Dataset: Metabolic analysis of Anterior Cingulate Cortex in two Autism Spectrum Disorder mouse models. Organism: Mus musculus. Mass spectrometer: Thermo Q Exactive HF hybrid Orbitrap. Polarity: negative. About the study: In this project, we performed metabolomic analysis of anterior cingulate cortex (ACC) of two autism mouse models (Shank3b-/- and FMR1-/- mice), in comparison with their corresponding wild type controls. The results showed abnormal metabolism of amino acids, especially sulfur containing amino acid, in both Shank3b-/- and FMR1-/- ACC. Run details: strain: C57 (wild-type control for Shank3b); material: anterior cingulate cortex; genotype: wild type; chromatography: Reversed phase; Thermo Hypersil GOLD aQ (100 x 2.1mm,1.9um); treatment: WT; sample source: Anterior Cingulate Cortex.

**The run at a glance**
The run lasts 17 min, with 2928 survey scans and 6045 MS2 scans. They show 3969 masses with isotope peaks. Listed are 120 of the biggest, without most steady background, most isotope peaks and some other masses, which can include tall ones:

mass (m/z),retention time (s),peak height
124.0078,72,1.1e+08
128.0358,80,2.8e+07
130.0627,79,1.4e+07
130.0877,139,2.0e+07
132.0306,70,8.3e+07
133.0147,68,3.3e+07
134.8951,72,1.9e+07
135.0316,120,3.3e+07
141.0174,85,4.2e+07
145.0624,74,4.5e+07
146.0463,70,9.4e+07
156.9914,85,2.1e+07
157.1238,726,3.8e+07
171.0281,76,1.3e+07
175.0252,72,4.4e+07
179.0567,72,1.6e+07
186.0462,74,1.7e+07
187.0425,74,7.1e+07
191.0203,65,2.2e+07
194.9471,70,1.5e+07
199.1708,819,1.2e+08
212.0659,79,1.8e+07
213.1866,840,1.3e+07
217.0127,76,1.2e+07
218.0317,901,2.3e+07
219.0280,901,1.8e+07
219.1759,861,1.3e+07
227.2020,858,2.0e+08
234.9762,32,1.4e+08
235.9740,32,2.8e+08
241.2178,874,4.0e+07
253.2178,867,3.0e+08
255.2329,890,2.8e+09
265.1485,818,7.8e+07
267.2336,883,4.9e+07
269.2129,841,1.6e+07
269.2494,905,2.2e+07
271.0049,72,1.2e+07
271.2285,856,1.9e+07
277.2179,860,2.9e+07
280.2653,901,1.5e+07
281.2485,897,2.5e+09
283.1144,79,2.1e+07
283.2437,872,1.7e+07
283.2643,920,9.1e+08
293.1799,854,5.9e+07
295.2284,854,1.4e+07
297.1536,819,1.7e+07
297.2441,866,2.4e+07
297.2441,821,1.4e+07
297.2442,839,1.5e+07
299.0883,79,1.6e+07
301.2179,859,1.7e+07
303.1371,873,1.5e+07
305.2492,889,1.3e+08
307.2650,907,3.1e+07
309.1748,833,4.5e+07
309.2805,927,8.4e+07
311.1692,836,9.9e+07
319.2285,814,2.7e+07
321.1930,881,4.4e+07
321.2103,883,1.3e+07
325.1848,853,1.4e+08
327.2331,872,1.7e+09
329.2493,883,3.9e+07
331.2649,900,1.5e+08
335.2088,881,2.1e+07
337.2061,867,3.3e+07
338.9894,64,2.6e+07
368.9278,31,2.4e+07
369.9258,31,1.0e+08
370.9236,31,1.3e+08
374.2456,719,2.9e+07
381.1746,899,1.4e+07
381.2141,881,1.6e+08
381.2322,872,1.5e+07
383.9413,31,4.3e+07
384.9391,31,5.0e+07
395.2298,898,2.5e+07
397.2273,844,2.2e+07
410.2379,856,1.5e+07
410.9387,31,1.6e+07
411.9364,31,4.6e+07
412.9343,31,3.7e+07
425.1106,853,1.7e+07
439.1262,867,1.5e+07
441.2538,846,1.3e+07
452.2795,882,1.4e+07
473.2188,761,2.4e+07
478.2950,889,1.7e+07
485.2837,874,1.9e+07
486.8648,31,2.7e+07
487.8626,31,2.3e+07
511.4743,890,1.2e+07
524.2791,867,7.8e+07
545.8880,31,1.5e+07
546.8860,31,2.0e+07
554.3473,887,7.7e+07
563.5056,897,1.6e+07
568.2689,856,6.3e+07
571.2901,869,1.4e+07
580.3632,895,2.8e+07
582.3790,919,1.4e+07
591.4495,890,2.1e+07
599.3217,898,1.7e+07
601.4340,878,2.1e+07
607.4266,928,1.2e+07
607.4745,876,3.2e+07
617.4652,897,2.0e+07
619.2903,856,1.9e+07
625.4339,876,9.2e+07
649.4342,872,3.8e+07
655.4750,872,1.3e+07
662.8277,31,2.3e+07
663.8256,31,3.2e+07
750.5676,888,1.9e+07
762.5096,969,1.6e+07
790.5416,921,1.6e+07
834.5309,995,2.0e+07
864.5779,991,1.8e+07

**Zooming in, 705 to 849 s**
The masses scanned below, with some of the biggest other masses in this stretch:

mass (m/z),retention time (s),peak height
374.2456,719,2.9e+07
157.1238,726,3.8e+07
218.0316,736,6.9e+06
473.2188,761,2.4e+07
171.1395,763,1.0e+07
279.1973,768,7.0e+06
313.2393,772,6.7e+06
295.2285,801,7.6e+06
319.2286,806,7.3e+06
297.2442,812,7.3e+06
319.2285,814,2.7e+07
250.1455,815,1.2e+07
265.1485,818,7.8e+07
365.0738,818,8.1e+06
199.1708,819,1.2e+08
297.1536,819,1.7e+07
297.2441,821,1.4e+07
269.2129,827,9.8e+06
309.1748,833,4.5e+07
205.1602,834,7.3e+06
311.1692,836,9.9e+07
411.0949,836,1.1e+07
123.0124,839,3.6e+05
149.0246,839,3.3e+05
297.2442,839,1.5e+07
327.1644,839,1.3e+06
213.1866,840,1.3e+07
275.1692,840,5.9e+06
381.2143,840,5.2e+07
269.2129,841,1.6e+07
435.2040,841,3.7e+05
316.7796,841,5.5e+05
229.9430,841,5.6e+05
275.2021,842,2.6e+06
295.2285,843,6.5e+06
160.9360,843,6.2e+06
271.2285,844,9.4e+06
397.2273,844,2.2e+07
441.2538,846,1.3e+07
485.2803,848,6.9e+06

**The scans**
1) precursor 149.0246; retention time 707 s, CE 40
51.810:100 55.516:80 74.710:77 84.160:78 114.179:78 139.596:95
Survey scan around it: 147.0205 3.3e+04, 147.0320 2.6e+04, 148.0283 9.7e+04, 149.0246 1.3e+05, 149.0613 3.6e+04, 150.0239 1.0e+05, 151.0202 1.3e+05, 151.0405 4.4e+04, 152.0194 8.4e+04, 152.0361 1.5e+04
Ion formula probably C8H5O3-. A better scan would help confirm this. Much of the strong signal is not assigned to this ion.

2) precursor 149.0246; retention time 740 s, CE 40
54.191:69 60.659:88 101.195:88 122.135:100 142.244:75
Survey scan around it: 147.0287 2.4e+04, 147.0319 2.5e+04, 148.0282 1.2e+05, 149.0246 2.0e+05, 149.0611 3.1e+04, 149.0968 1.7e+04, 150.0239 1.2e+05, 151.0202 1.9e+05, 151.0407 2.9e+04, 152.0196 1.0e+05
Ion formula probably C8H5O3-. A better scan would help confirm this. Much of the strong signal is not assigned to this ion.

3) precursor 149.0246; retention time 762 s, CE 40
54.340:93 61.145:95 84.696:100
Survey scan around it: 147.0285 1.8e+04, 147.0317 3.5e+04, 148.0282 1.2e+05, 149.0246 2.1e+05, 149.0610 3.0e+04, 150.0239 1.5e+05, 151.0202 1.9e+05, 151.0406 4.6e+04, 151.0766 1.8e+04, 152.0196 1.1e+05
Ion formula probably C8H5O3-. A better scan would help confirm this. Much of the strong signal is not assigned to this ion.

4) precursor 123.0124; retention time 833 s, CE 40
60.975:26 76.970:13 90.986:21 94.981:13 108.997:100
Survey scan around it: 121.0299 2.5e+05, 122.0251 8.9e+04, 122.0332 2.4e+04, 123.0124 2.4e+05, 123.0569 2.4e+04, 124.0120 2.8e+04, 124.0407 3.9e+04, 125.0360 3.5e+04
Ion formula probably C3H7O3S-.
Annotated peaks: m/z 60.975 CHOS- (loss of C2H6O2); m/z 76.970 CHO2S- (loss of C2H6O); m/z 90.986 C2H3O2S- (loss of CH4O); m/z 94.981 CH3O3S- (loss of C2H4); m/z 108.997 C2H5O3S- (loss of CH2)

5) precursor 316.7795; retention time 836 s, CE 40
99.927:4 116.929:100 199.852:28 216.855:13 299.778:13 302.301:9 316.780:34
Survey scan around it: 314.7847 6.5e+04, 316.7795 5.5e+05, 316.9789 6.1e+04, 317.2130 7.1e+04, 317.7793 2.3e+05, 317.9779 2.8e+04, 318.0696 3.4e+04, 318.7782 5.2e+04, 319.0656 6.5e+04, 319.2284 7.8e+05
Reads as inorganic or metal-containing ion.

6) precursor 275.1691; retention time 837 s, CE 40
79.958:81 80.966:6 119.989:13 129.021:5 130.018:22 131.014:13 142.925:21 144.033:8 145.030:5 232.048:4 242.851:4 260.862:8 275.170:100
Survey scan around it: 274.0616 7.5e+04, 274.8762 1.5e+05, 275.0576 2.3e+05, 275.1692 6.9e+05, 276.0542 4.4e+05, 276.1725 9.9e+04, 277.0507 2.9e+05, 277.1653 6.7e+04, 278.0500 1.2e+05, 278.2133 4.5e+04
Tentatively tetradec-1-ene-1-sulfonic acid, CCCCCCCCCCCCC=CS(=O)(=O)O or a related isomer (C14H28O3S, [M-H]-). Class: Organic sulfonic acids and derivatives.
Annotated peaks: m/z 80.966 HO3S-; m/z 275.170 precursor

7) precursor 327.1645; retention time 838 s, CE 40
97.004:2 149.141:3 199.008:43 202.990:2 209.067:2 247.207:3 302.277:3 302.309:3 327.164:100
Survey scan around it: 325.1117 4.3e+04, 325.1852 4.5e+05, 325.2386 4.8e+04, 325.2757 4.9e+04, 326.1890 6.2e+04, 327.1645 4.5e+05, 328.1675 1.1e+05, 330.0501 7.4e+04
Formula candidates: C17H27O4S-, score 0.53. The first would be C17H28O4S as [M-H]-. Under C17H27O4S-: fragment formulas: 247.207 C17H27O-, 199.008 C8H7O4S-.

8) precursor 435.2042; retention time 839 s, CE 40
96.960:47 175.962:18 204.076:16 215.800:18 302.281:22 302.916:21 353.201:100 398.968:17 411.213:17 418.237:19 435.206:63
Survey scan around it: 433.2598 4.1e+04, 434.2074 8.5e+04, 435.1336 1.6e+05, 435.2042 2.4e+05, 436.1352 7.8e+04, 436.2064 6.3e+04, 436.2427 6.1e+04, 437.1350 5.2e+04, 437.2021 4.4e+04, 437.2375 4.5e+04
No annotation.

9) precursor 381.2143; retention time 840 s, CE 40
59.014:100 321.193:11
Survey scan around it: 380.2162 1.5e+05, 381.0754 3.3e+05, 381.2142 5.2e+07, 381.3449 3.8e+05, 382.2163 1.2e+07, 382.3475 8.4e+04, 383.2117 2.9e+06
Formula candidates: C17H33O9-, score 0.88. Under C17H33O9-: fragments: 321.193 C15H29O7-, 59.014 C2H3O2-. Precursor loses C2H4O2 to 321.193.

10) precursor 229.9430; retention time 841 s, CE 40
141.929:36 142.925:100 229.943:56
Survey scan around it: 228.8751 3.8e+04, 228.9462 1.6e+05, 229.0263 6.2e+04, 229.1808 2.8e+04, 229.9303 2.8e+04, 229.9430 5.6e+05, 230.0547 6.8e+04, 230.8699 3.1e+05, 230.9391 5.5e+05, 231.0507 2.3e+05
Reads as inorganic or metal-containing ion.

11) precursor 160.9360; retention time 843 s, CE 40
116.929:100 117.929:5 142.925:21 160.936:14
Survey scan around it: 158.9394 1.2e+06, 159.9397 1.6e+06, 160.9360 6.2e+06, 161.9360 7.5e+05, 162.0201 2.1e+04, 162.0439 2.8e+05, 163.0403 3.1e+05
Reads as inorganic or metal-containing ion.

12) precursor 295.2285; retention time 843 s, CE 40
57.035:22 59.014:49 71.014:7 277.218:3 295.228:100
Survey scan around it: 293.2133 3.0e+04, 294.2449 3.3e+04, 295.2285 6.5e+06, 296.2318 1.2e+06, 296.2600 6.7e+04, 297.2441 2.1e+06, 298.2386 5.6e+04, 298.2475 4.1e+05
A weak lead: FA 18:2;O, C18H32O3, [M-H]-.
Annotated peaks: m/z 57.035 C3H5O-; m/z 59.014 C2H3O2-; m/z 71.014 C3H3O2-; m/z 277.218 C18H29O2- (loss of H2O); m/z 295.228 precursor

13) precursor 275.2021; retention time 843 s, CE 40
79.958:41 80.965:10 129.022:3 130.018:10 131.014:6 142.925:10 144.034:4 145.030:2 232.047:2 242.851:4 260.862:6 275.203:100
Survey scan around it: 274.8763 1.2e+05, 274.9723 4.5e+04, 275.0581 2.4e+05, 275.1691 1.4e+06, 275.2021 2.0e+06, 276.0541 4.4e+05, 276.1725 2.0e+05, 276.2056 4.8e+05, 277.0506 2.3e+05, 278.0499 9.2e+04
Ion formula probably C18H27O2-. This ion alone may not settle the call.

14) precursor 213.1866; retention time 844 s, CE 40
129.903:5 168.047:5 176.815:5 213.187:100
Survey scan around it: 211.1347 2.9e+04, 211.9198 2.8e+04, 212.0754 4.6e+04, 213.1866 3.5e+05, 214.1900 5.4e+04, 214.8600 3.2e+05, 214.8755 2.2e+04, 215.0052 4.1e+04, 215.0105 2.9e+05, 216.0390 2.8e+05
The ion is C13H25O2-.

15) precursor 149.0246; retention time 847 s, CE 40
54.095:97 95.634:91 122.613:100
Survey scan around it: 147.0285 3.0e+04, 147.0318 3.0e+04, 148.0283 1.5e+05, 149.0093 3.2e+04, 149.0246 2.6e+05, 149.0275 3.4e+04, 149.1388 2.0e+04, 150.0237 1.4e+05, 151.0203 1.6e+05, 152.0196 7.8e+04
Ion formula probably C8H5O3-. A better scan would help confirm this. Much of the strong signal is not assigned to this ion.

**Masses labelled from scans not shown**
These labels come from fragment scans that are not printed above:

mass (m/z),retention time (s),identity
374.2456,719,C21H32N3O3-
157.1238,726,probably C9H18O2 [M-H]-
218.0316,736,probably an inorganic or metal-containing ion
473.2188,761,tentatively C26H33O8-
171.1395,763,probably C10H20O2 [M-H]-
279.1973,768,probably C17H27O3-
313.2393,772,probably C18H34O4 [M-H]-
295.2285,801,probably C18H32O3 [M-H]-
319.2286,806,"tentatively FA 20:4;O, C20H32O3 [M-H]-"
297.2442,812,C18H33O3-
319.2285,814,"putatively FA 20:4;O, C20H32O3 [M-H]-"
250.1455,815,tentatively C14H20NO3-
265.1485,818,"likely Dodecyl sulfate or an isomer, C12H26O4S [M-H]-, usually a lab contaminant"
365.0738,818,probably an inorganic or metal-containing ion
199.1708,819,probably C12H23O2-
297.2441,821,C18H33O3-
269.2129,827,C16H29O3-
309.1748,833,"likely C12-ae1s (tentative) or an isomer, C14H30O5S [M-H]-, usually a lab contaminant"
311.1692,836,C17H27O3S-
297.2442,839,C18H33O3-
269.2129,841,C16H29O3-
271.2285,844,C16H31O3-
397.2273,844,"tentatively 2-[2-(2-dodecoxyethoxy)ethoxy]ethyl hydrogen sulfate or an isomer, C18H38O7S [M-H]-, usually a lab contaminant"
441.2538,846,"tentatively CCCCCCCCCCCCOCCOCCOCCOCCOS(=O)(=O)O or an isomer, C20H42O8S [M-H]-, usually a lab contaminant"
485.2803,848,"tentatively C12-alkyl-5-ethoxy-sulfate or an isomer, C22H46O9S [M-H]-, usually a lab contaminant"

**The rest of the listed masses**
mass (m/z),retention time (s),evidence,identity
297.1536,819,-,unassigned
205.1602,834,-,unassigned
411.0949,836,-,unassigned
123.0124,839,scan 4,tentatively C3H7O3S-
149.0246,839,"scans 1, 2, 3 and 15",tentatively C8H5O3- (the spectrum may be mixed)
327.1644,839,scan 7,unassigned
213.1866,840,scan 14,probably C13H25O2-
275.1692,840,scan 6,"tentatively tetradec-1-ene-1-sulfonic acid or an isomer, C14H28O3S [M-H]-, usually a lab contaminant"
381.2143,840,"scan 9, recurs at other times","unassigned (perhaps background, or a peak's tail)"
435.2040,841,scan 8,unassigned
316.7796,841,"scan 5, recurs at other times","probably an inorganic or metal-containing ion (perhaps background, or a peak's tail)"
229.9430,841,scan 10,probably an inorganic or metal-containing ion
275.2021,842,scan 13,tentatively C18H27O2-
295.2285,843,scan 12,"tentatively FA 18:2;O, C18H32O3 [M-H]-"
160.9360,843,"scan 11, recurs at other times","probably an inorganic or metal-containing ion (perhaps background, or a peak's tail)"